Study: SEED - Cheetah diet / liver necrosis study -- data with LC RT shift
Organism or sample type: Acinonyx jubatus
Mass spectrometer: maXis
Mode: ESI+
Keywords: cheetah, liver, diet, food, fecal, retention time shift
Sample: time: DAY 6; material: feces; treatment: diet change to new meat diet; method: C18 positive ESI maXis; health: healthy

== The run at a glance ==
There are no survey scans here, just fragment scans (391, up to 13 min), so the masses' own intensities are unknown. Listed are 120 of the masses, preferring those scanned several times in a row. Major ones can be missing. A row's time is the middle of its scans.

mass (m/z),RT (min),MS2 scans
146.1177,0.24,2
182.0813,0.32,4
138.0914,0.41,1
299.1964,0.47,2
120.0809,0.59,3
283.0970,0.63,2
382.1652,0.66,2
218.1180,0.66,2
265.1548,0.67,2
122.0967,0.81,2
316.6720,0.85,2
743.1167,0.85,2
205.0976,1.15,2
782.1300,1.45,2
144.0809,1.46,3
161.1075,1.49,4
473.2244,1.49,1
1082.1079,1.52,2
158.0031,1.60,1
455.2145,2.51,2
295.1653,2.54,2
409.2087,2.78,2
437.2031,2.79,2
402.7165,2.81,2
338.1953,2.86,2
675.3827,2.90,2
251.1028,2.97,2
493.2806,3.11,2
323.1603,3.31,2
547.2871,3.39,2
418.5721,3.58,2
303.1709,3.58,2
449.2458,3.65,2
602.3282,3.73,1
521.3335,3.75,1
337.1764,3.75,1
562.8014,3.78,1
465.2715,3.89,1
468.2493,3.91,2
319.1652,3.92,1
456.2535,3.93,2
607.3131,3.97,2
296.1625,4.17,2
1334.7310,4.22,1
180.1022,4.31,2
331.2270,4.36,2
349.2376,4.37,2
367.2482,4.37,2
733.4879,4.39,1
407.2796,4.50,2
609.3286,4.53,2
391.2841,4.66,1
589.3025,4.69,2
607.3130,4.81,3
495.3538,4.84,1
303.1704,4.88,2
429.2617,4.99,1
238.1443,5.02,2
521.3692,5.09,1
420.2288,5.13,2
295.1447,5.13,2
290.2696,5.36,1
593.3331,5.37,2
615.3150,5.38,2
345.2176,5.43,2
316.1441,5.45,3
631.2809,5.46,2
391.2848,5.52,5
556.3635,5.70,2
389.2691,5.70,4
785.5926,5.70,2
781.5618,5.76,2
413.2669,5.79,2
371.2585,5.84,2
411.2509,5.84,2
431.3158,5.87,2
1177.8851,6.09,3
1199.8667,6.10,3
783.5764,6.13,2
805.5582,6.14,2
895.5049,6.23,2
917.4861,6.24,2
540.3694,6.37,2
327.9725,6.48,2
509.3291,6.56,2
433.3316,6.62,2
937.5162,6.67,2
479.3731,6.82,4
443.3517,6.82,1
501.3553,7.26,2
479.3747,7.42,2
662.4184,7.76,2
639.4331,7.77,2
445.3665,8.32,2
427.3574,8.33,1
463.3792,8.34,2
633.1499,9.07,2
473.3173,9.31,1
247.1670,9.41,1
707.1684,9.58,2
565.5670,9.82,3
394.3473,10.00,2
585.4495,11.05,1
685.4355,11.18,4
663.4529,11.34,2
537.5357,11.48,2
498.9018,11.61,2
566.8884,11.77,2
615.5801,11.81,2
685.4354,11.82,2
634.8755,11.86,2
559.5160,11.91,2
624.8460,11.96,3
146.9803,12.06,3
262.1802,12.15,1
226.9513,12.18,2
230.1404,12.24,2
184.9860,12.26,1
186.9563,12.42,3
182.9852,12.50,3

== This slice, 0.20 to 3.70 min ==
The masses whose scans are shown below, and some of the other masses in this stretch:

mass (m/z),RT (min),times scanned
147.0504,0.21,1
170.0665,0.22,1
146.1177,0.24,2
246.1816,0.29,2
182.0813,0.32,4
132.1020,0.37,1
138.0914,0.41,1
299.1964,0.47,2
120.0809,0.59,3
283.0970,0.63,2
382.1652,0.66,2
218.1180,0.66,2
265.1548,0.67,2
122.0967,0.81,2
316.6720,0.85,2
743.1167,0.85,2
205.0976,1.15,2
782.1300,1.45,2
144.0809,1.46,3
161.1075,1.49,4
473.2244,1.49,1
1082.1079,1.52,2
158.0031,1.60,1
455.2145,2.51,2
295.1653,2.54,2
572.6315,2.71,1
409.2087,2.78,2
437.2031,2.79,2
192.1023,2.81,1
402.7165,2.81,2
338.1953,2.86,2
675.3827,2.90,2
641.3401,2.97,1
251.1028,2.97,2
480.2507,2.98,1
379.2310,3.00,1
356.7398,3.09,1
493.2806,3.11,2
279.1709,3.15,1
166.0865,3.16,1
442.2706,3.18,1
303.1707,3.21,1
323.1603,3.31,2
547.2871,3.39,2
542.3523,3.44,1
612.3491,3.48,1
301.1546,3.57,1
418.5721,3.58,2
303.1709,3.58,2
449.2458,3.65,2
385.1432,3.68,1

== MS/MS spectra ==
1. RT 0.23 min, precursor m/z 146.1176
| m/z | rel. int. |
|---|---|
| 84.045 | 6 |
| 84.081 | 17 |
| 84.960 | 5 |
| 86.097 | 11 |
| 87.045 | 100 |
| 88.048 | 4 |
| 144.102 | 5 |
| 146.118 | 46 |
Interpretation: Tentatively Acetylcholine, CC(=O)OCC[N+](C)(C)C (C7H16NO2, [M]+).
Chance of each structure for C7H16NO2 [M]+: 57% Acetylcholine, CC(=O)OCC[N+](C)(C)C | 9% Deoxycarnitine, C[N+](C)(C)CCCC(=O)O | 34% not listed
Peaks: m/z 84.045 C4H6NO+ | m/z 84.081 C5H10N+ loss of C2H6O2 | m/z 86.097 C5H12N+ loss of C2H4O2 | m/z 87.045 C4H7O2+ loss of C3H9N | m/z 146.118 C7H16NO2+ precursor

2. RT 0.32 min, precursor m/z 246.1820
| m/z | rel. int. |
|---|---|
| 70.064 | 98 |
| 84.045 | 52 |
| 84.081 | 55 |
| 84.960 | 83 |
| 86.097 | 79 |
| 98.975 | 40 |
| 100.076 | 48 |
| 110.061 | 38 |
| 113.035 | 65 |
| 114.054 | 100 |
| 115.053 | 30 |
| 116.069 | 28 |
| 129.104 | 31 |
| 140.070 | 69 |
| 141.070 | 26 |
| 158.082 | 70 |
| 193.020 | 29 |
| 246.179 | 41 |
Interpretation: Tentatively N8-succinylspermidine, NCCCNCCCCNC(=O)CCC(=O)O (C11H23N3O3, [M+H]+). This scan alone may not settle the call.
Chance of each structure for C11H23N3O3 [M+H]+: 62% N8-succinylspermidine, NCCCNCCCCNC(=O)CCC(=O)O | 38% not listed
Peaks: m/z 70.064 C4H8N+ | m/z 84.045 C4H6NO+ | m/z 84.081 C5H10N+ | m/z 86.097 C5H12N+ | m/z 100.076 C5H10NO+ | m/z 110.061 C6H8NO+ | m/z 113.035 C4H5N2O2+ | m/z 114.054 C5H8NO2+ | m/z 158.082 C7H12NO3+ loss of C4H12N2 | m/z 246.179 C11H24N3O3+ precursor

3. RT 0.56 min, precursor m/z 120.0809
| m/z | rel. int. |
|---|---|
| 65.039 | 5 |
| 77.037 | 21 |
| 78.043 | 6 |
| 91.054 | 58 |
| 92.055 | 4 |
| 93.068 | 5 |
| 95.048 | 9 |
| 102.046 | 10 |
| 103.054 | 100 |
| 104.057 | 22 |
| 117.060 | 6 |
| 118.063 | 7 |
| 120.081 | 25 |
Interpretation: The ion is C8H10N+. This scan alone may not settle the call.
Peaks: m/z 65.039 C5H5+ loss of C3H5N | m/z 91.054 C7H7+ loss of CH3N | m/z 103.054 C8H7+ loss of NH3 | m/z 120.081 C8H10N+ precursor

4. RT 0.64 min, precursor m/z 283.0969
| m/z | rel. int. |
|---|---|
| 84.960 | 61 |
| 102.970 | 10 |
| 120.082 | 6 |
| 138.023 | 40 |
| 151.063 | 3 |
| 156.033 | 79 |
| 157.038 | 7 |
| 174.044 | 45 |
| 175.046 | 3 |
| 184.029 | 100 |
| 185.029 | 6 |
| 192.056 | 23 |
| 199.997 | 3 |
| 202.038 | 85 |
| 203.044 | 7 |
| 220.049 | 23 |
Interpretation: Reads as calcium adduct ion (CaC11H19N2O4+).

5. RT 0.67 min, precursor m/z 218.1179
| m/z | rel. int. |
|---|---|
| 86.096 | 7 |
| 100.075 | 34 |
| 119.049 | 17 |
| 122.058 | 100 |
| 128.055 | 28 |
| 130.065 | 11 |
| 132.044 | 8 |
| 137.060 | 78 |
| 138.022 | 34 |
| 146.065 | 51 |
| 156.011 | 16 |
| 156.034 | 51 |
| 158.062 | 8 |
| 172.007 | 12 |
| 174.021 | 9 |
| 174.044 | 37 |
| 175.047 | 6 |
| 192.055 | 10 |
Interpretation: By mass alone: 137.060 C8H9O2+, 130.065 C9H8N+.

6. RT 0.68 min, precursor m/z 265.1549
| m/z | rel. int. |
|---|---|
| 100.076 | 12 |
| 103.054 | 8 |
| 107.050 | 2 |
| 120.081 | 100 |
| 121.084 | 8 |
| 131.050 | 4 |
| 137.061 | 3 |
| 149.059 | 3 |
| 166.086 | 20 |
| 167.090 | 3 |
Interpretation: Tentatively 2-(5-aminopentanoylamino)-3-phenylpropanoic acid, NCCCCC(=O)NC(Cc1ccccc1)C(=O)O or a related isomer (C14H20N2O3, [M+H]+). Class: Carboxylic acids and derivatives.
Chance of each structure for C14H20N2O3 [M+H]+: 24% 2-(5-aminopentanoylamino)-3-phenylpropanoic acid, NCCCCC(=O)NC(Cc1ccccc1)C(=O)O | 11% 2-(4-aminopentanoylamino)-3-phenylpropanoic acid, CC(N)CCC(=O)NC(Cc1ccccc1)C(=O)O | 4% 2-[(4-amino-2-methylbutanoyl)amino]-3-phenylpropanoic acid, CC(CCN)C(=O)NC(Cc1ccccc1)C(=O)O | 61% not listed
Peaks: m/z 100.076 C5H10NO+ | m/z 103.054 C8H7+ | m/z 120.081 C8H10N+ | m/z 131.050 C9H7O+ | m/z 166.086 C9H12NO2+ loss of C5H9NO

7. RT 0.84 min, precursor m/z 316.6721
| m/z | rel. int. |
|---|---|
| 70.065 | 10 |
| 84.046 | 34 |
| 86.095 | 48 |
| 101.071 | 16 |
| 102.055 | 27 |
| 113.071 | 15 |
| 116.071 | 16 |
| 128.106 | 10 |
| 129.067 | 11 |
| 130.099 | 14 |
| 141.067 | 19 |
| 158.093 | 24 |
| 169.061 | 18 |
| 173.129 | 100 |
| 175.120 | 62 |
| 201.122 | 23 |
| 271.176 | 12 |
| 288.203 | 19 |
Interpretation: By mass alone: 116.071 C5H10NO2+, 113.071 C5H9N2O+, 102.055 C4H8NO2+, 101.071 C4H9N2O+, 70.065 C4H8N+.

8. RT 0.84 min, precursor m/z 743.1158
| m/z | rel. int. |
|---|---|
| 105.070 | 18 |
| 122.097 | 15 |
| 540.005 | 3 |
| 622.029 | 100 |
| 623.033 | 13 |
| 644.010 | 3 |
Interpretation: By mass alone: 122.097 C8H12N+, 105.070 C8H9+.

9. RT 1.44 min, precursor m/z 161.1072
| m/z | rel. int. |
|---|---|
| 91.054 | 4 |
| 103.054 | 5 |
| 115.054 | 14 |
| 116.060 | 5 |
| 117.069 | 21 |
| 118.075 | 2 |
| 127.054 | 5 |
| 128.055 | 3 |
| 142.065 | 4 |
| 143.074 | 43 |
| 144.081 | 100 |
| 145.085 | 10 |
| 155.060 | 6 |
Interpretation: [M+H]+ of C10H12N2, probably Tryptamine, NCCc1c[nH]c2ccccc12.
Chance of each structure for C10H12N2 [M+H]+: 83% Tryptamine, NCCc1c[nH]c2ccccc12 | 17% not listed
Peaks: m/z 91.054 C7H7+ loss of C3H6N2 | m/z 103.054 C8H7+ loss of C2H6N2 | m/z 115.054 C9H7+ loss of CH6N2 | m/z 143.074 C10H9N+• | m/z 144.081 C10H10N+ loss of NH3

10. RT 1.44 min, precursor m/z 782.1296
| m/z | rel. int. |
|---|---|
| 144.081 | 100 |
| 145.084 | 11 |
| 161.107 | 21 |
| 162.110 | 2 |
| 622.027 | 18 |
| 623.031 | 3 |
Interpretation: By mass alone: 161.107 C10H13N2+, 144.081 C10H10N+.

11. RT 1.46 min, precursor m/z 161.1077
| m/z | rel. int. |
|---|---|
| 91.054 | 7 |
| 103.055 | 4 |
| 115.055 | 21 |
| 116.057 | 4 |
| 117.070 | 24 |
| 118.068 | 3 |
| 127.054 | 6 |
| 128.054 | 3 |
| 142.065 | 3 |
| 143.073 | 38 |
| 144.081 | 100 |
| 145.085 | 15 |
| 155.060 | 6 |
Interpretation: [M+H]+ of C10H12N2, probably Tryptamine, NCCc1c[nH]c2ccccc12.
Chance of each structure for C10H12N2 [M+H]+: 83% Tryptamine, NCCc1c[nH]c2ccccc12 | 17% not listed
Peaks: m/z 91.054 C7H7+ loss of C3H6N2 | m/z 115.055 C9H7+ loss of CH6N2 | m/z 117.070 C9H9+ loss of CH4N2 | m/z 143.073 C10H9N+• | m/z 144.081 C10H10N+ loss of NH3

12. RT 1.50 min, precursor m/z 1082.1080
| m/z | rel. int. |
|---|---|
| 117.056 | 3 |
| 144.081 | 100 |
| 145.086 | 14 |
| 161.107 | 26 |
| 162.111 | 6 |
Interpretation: By mass alone: 161.107 C10H13N2+, 144.081 C10H10N+.

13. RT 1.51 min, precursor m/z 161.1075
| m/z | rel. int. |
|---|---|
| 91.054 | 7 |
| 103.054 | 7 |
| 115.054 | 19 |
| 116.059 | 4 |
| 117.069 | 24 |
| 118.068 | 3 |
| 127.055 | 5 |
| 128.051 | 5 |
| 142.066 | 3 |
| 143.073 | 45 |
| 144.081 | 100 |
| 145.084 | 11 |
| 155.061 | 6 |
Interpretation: [M+H]+ of C10H12N2, probably Tryptamine, NCCc1c[nH]c2ccccc12. Class: Indoles and derivatives.
Chance of each structure for C10H12N2 [M+H]+: 83% Tryptamine, NCCc1c[nH]c2ccccc12 | 17% not listed
Peaks: m/z 91.054 C7H7+ loss of C3H6N2 | m/z 103.054 C8H7+ loss of C2H6N2 | m/z 115.054 C9H7+ loss of CH6N2 | m/z 143.073 C10H9N+• | m/z 144.081 C10H10N+ loss of NH3

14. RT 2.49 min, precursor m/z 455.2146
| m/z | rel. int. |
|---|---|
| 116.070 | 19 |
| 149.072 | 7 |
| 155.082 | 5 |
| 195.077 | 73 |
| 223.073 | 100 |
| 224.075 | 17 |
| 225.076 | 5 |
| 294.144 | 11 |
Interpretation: Best ion formula, uncertain: C20H31N4O8+. Another ion of the same compound would help confirm this.
Peaks: m/z 149.072 C8H9N2O+ | m/z 155.082 C7H11N2O2+ | m/z 195.077 C9H11N2O3+ | m/z 223.073 C10H11N2O4+

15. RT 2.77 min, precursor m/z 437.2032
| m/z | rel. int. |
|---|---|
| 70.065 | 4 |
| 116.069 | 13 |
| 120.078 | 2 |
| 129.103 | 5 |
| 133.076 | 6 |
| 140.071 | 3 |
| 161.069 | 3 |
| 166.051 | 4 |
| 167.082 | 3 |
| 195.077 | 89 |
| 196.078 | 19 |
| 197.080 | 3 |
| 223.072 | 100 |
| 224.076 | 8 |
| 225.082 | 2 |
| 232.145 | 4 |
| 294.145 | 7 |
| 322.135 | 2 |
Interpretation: Best ion formula, uncertain: C20H29N4O7+.
Peaks: m/z 129.103 C6H13N2O+ | m/z 133.076 C8H9N2+ | m/z 195.077 C9H11N2O3+ | m/z 223.072 C10H11N2O4+ | m/z 294.145 C14H20N3O4+

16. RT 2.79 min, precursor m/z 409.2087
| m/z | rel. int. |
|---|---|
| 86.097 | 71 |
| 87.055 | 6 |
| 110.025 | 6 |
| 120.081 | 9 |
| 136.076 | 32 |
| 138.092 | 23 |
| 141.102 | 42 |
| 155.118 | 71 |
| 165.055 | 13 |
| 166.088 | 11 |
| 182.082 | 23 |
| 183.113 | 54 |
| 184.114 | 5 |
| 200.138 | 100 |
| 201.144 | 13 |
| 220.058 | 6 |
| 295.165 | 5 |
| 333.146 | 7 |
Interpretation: The ion is C19H29N4O6+.
Peaks: m/z 86.097 C5H12N+ | m/z 87.055 C3H7N2O+ | m/z 120.081 C8H10N+ | m/z 136.076 C8H10NO+ | m/z 138.092 C8H12NO+ | m/z 141.102 C7H13N2O+ | m/z 155.118 C8H15N2O+ | m/z 165.055 C9H9O3+ | m/z 182.082 C9H12NO3+ | m/z 183.113 C9H15N2O2+ | m/z 295.165 C15H23N2O4+

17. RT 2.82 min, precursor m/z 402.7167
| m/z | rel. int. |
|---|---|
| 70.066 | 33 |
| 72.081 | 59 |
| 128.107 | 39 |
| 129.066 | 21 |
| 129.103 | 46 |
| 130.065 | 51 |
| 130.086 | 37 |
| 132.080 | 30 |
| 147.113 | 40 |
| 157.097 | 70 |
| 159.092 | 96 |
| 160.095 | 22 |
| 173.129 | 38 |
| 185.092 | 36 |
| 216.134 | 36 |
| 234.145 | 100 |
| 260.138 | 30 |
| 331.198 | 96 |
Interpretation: By mass alone: 173.129 C8H17N2O2+, 159.092 C10H11N2+, 147.113 C6H15N2O2+, 132.080 C9H10N+, 130.065 C9H8N+, 129.103 C6H13N2O+, 129.066 C5H9N2O2+, 72.081 C4H10N+, 70.066 C4H8N+.

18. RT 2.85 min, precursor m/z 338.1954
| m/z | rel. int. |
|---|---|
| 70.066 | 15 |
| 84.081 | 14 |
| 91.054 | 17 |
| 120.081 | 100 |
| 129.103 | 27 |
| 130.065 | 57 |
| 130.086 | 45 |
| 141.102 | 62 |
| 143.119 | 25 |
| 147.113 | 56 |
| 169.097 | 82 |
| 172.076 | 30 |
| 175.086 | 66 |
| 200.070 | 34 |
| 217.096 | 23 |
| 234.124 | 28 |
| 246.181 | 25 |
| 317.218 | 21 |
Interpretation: By mass alone: 147.113 C6H15N2O2+, 143.119 C7H15N2O+, 130.086 C6H12NO2+, 130.065 C9H8N+, 129.103 C6H13N2O+, 120.081 C8H10N+, 91.054 C7H7+, 84.081 C5H10N+, 70.066 C4H8N+.

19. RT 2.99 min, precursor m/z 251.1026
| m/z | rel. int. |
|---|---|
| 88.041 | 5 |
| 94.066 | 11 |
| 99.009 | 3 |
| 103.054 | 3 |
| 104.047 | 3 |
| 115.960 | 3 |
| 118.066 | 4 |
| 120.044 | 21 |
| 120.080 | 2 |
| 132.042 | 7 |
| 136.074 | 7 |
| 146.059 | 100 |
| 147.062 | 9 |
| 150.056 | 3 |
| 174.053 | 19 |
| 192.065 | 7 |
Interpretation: C12H15N2O4+; most likely C12H14N2O4 as [M+H]+. No structure assigned. This scan alone may not settle the call.
Chance of each structure for C12H14N2O4 [M+H]+: 9% 2-acetamido-4-(2-aminophenyl)-4-oxobutanoic acid, CC(=O)NC(CC(=O)c1ccccc1N)C(=O)O | 5% 4-(2-acetamidophenyl)-2-amino-4-oxobutanoic acid, CC(=O)Nc1ccccc1C(=O)CC(N)C(=O)O | 86% not listed
Peaks: m/z 94.066 C6H8N+ | m/z 118.066 C8H8N+ | m/z 120.044 C7H6NO+ | m/z 146.059 C9H8NO+

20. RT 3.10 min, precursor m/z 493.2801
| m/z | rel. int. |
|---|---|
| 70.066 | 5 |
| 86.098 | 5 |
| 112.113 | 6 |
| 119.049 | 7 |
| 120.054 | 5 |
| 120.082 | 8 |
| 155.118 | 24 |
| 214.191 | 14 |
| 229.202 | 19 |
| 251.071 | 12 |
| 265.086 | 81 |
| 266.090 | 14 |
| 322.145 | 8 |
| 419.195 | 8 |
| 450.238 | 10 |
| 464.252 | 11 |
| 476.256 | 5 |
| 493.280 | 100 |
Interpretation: Tentatively O=C1C2c3cc(ccc3OC2c2ccc(O)cc2)C2CC(O)=NCCCN1CCCCNCCCN2 or a related isomer (C28H36N4O4, [M+H]+).
Chance of each structure for C28H36N4O4 [M+H]+: 35% O=C1C2c3cc(ccc3OC2c2ccc(O)cc2)C2CC(O)=NCCCN1CCCCNCCCN2 | 12% O=C1CC2NCCCNCCCCN(CCCN1)C(=O)C=Cc1ccc(O)c(c1)Oc1ccc2cc1 | 11% O=C1CC2NCCCNCCCCN(CCCN1)C(=O)C1c3c(cccc32)OC1c1ccc(O)cc1 | 6% O=C1CC2NCCCCNCCCN(CCCN1)C(=O)C1c3cc2ccc3OC1c1ccc(O)cc1 | 36% not listed
Peaks: m/z 70.066 C4H8N+ | m/z 112.113 C7H14N+ | m/z 119.049 C8H7O+ | m/z 120.082 C8H10N+ | m/z 155.118 C8H15N2O+ | m/z 214.191 C11H24N3O+ | m/z 229.202 C11H25N4O+ | m/z 251.071 C16H11O3+ | m/z 265.086 C17H13O3+ | m/z 322.145 C20H20NO3+ | m/z 450.238 C26H32N3O4+ loss of C2H5N | m/z 476.256 C28H34N3O4+ loss of NH3 | m/z 493.280 C28H37N4O4+ precursor

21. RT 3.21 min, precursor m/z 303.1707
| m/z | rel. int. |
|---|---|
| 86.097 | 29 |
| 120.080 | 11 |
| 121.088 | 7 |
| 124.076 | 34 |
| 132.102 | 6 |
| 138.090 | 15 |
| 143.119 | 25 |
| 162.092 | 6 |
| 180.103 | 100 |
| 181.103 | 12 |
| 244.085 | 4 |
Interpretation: Best ion formula, uncertain: C17H23N2O3+. The call may need more than this one scan.
Chance of each structure for C17H22N2O3 [M+H]+: 13% CCC1=C(C)C(=O)NC1=Cc1[nH]c(C)c(CCC(=O)O)c1C | 3% CCC1=C(CC)C(=Cc2[nH]cc(CCC(=O)O)c2C)NC1=O | 84% not listed
Peaks: m/z 86.097 C5H12N+ | m/z 120.080 C8H10N+ | m/z 124.076 C7H10NO+ | m/z 132.102 C6H14NO2+ | m/z 143.119 C7H15N2O+ | m/z 162.092 C10H12NO+ | m/z 180.103 C10H14NO2+

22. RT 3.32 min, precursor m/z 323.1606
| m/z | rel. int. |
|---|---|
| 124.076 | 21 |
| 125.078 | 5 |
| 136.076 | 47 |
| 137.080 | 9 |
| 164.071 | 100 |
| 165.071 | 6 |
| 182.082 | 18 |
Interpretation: Best ion formula, uncertain: C16H23N2O5+.
Peaks: m/z 124.076 C7H10NO+ | m/z 136.076 C8H10NO+ | m/z 164.071 C9H10NO2+ | m/z 165.071 C13H9+ | m/z 182.082 C9H12NO3+

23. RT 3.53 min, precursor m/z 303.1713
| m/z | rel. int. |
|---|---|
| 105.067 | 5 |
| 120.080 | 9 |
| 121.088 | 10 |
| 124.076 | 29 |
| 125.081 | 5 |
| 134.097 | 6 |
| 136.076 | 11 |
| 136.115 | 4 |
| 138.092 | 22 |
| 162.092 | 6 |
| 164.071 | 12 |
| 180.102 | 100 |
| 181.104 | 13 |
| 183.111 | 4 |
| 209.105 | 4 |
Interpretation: Best ion formula, uncertain: C17H23N2O3+.
Peaks: m/z 120.080 C8H10N+ | m/z 124.076 C7H10NO+ | m/z 134.097 C9H12N+ | m/z 136.076 C8H10NO+ | m/z 138.092 C8H12NO+ | m/z 162.092 C10H12NO+ | m/z 164.071 C9H10NO2+ | m/z 180.102 C10H14NO2+

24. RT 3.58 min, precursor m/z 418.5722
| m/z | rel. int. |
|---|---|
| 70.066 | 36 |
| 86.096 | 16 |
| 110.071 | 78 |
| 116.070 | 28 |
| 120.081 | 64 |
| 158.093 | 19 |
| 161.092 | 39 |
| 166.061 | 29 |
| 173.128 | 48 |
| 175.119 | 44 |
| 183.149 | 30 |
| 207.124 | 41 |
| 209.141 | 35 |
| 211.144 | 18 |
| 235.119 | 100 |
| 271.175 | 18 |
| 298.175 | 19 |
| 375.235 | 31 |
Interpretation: By mass alone: 161.092 C6H13N2O3+, 120.081 C8H10N+, 116.070 C5H10NO2+, 110.071 C5H8N3+, 86.096 C5H12N+, 70.066 C4H8N+.

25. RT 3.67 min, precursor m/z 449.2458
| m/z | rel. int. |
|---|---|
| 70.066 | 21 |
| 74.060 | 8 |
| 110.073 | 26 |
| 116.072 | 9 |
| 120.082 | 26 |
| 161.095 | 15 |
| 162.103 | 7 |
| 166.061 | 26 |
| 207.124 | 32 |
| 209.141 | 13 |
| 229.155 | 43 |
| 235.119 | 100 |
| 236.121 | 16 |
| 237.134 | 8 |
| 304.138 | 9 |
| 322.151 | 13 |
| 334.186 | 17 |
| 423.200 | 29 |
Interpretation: Reads as magnesium adduct ion (MgC17H37N4O8+).

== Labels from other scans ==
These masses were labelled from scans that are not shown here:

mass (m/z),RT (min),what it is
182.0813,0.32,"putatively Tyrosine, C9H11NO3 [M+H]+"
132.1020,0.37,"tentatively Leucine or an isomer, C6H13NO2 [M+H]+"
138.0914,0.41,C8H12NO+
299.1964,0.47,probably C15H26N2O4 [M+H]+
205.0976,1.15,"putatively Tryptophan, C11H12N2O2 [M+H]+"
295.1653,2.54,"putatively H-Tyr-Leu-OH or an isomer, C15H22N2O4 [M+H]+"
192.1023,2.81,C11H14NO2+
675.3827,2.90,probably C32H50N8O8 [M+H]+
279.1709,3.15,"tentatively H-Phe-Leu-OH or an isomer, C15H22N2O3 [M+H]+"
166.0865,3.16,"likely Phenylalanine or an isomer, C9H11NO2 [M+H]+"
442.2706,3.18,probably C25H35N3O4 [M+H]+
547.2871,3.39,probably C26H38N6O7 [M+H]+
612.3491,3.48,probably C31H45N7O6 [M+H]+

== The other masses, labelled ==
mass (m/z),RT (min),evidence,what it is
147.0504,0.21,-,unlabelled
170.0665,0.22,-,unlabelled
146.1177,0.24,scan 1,"tentatively Acetylcholine, C7H16NO2 [M]+"
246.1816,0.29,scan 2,"tentatively N8-succinylspermidine, C11H23N3O3 [M+H]+"
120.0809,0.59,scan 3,probably C8H10N+
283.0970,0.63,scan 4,probably a calcium adduct ion
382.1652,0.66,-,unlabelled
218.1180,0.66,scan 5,unlabelled
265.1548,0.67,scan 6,"tentatively 2-(5-aminopentanoylamino)-3-phenylpropanoic acid or an isomer, C14H20N2O3 [M+H]+"
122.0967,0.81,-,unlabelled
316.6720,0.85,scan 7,unlabelled
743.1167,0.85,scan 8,unlabelled
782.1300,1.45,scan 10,unlabelled
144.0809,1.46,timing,probably [M+H-NH3]+ of the molecule that gives 161.1075 (likely Tryptamine)
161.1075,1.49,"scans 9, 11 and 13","likely Tryptamine, C10H12N2 [M+H]+"
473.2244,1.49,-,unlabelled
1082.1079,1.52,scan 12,unlabelled
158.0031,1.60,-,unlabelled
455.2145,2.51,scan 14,tentatively C20H31N4O8+
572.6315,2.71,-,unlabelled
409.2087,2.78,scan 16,C19H29N4O6+
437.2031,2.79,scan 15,tentatively C20H29N4O7+
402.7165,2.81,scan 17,unlabelled
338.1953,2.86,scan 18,unlabelled
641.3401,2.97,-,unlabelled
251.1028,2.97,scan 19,probably C12H14N2O4 [M+H]+
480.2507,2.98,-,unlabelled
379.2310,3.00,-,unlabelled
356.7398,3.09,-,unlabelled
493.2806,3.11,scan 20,"tentatively O=C1C2c3cc(ccc3OC2c2ccc(O)cc2)C2CC(O)=NCCCN1CCCCNCCCN2 or an isomer, C28H36N4O4 [M+H]+"
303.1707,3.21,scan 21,tentatively C17H23N2O3+
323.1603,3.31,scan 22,tentatively C16H23N2O5+
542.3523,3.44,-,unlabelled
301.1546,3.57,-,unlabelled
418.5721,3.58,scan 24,unlabelled
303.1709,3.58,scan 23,tentatively C17H23N2O3+
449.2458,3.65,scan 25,probably a magnesium adduct ion
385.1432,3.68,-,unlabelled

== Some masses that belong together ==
- At 1.49 min, 2 masses probably come from one molecule, likely Tryptamine (C10H12N2): 161.1075 [M+H]+ and 144.0809 [M+H-NH3]+.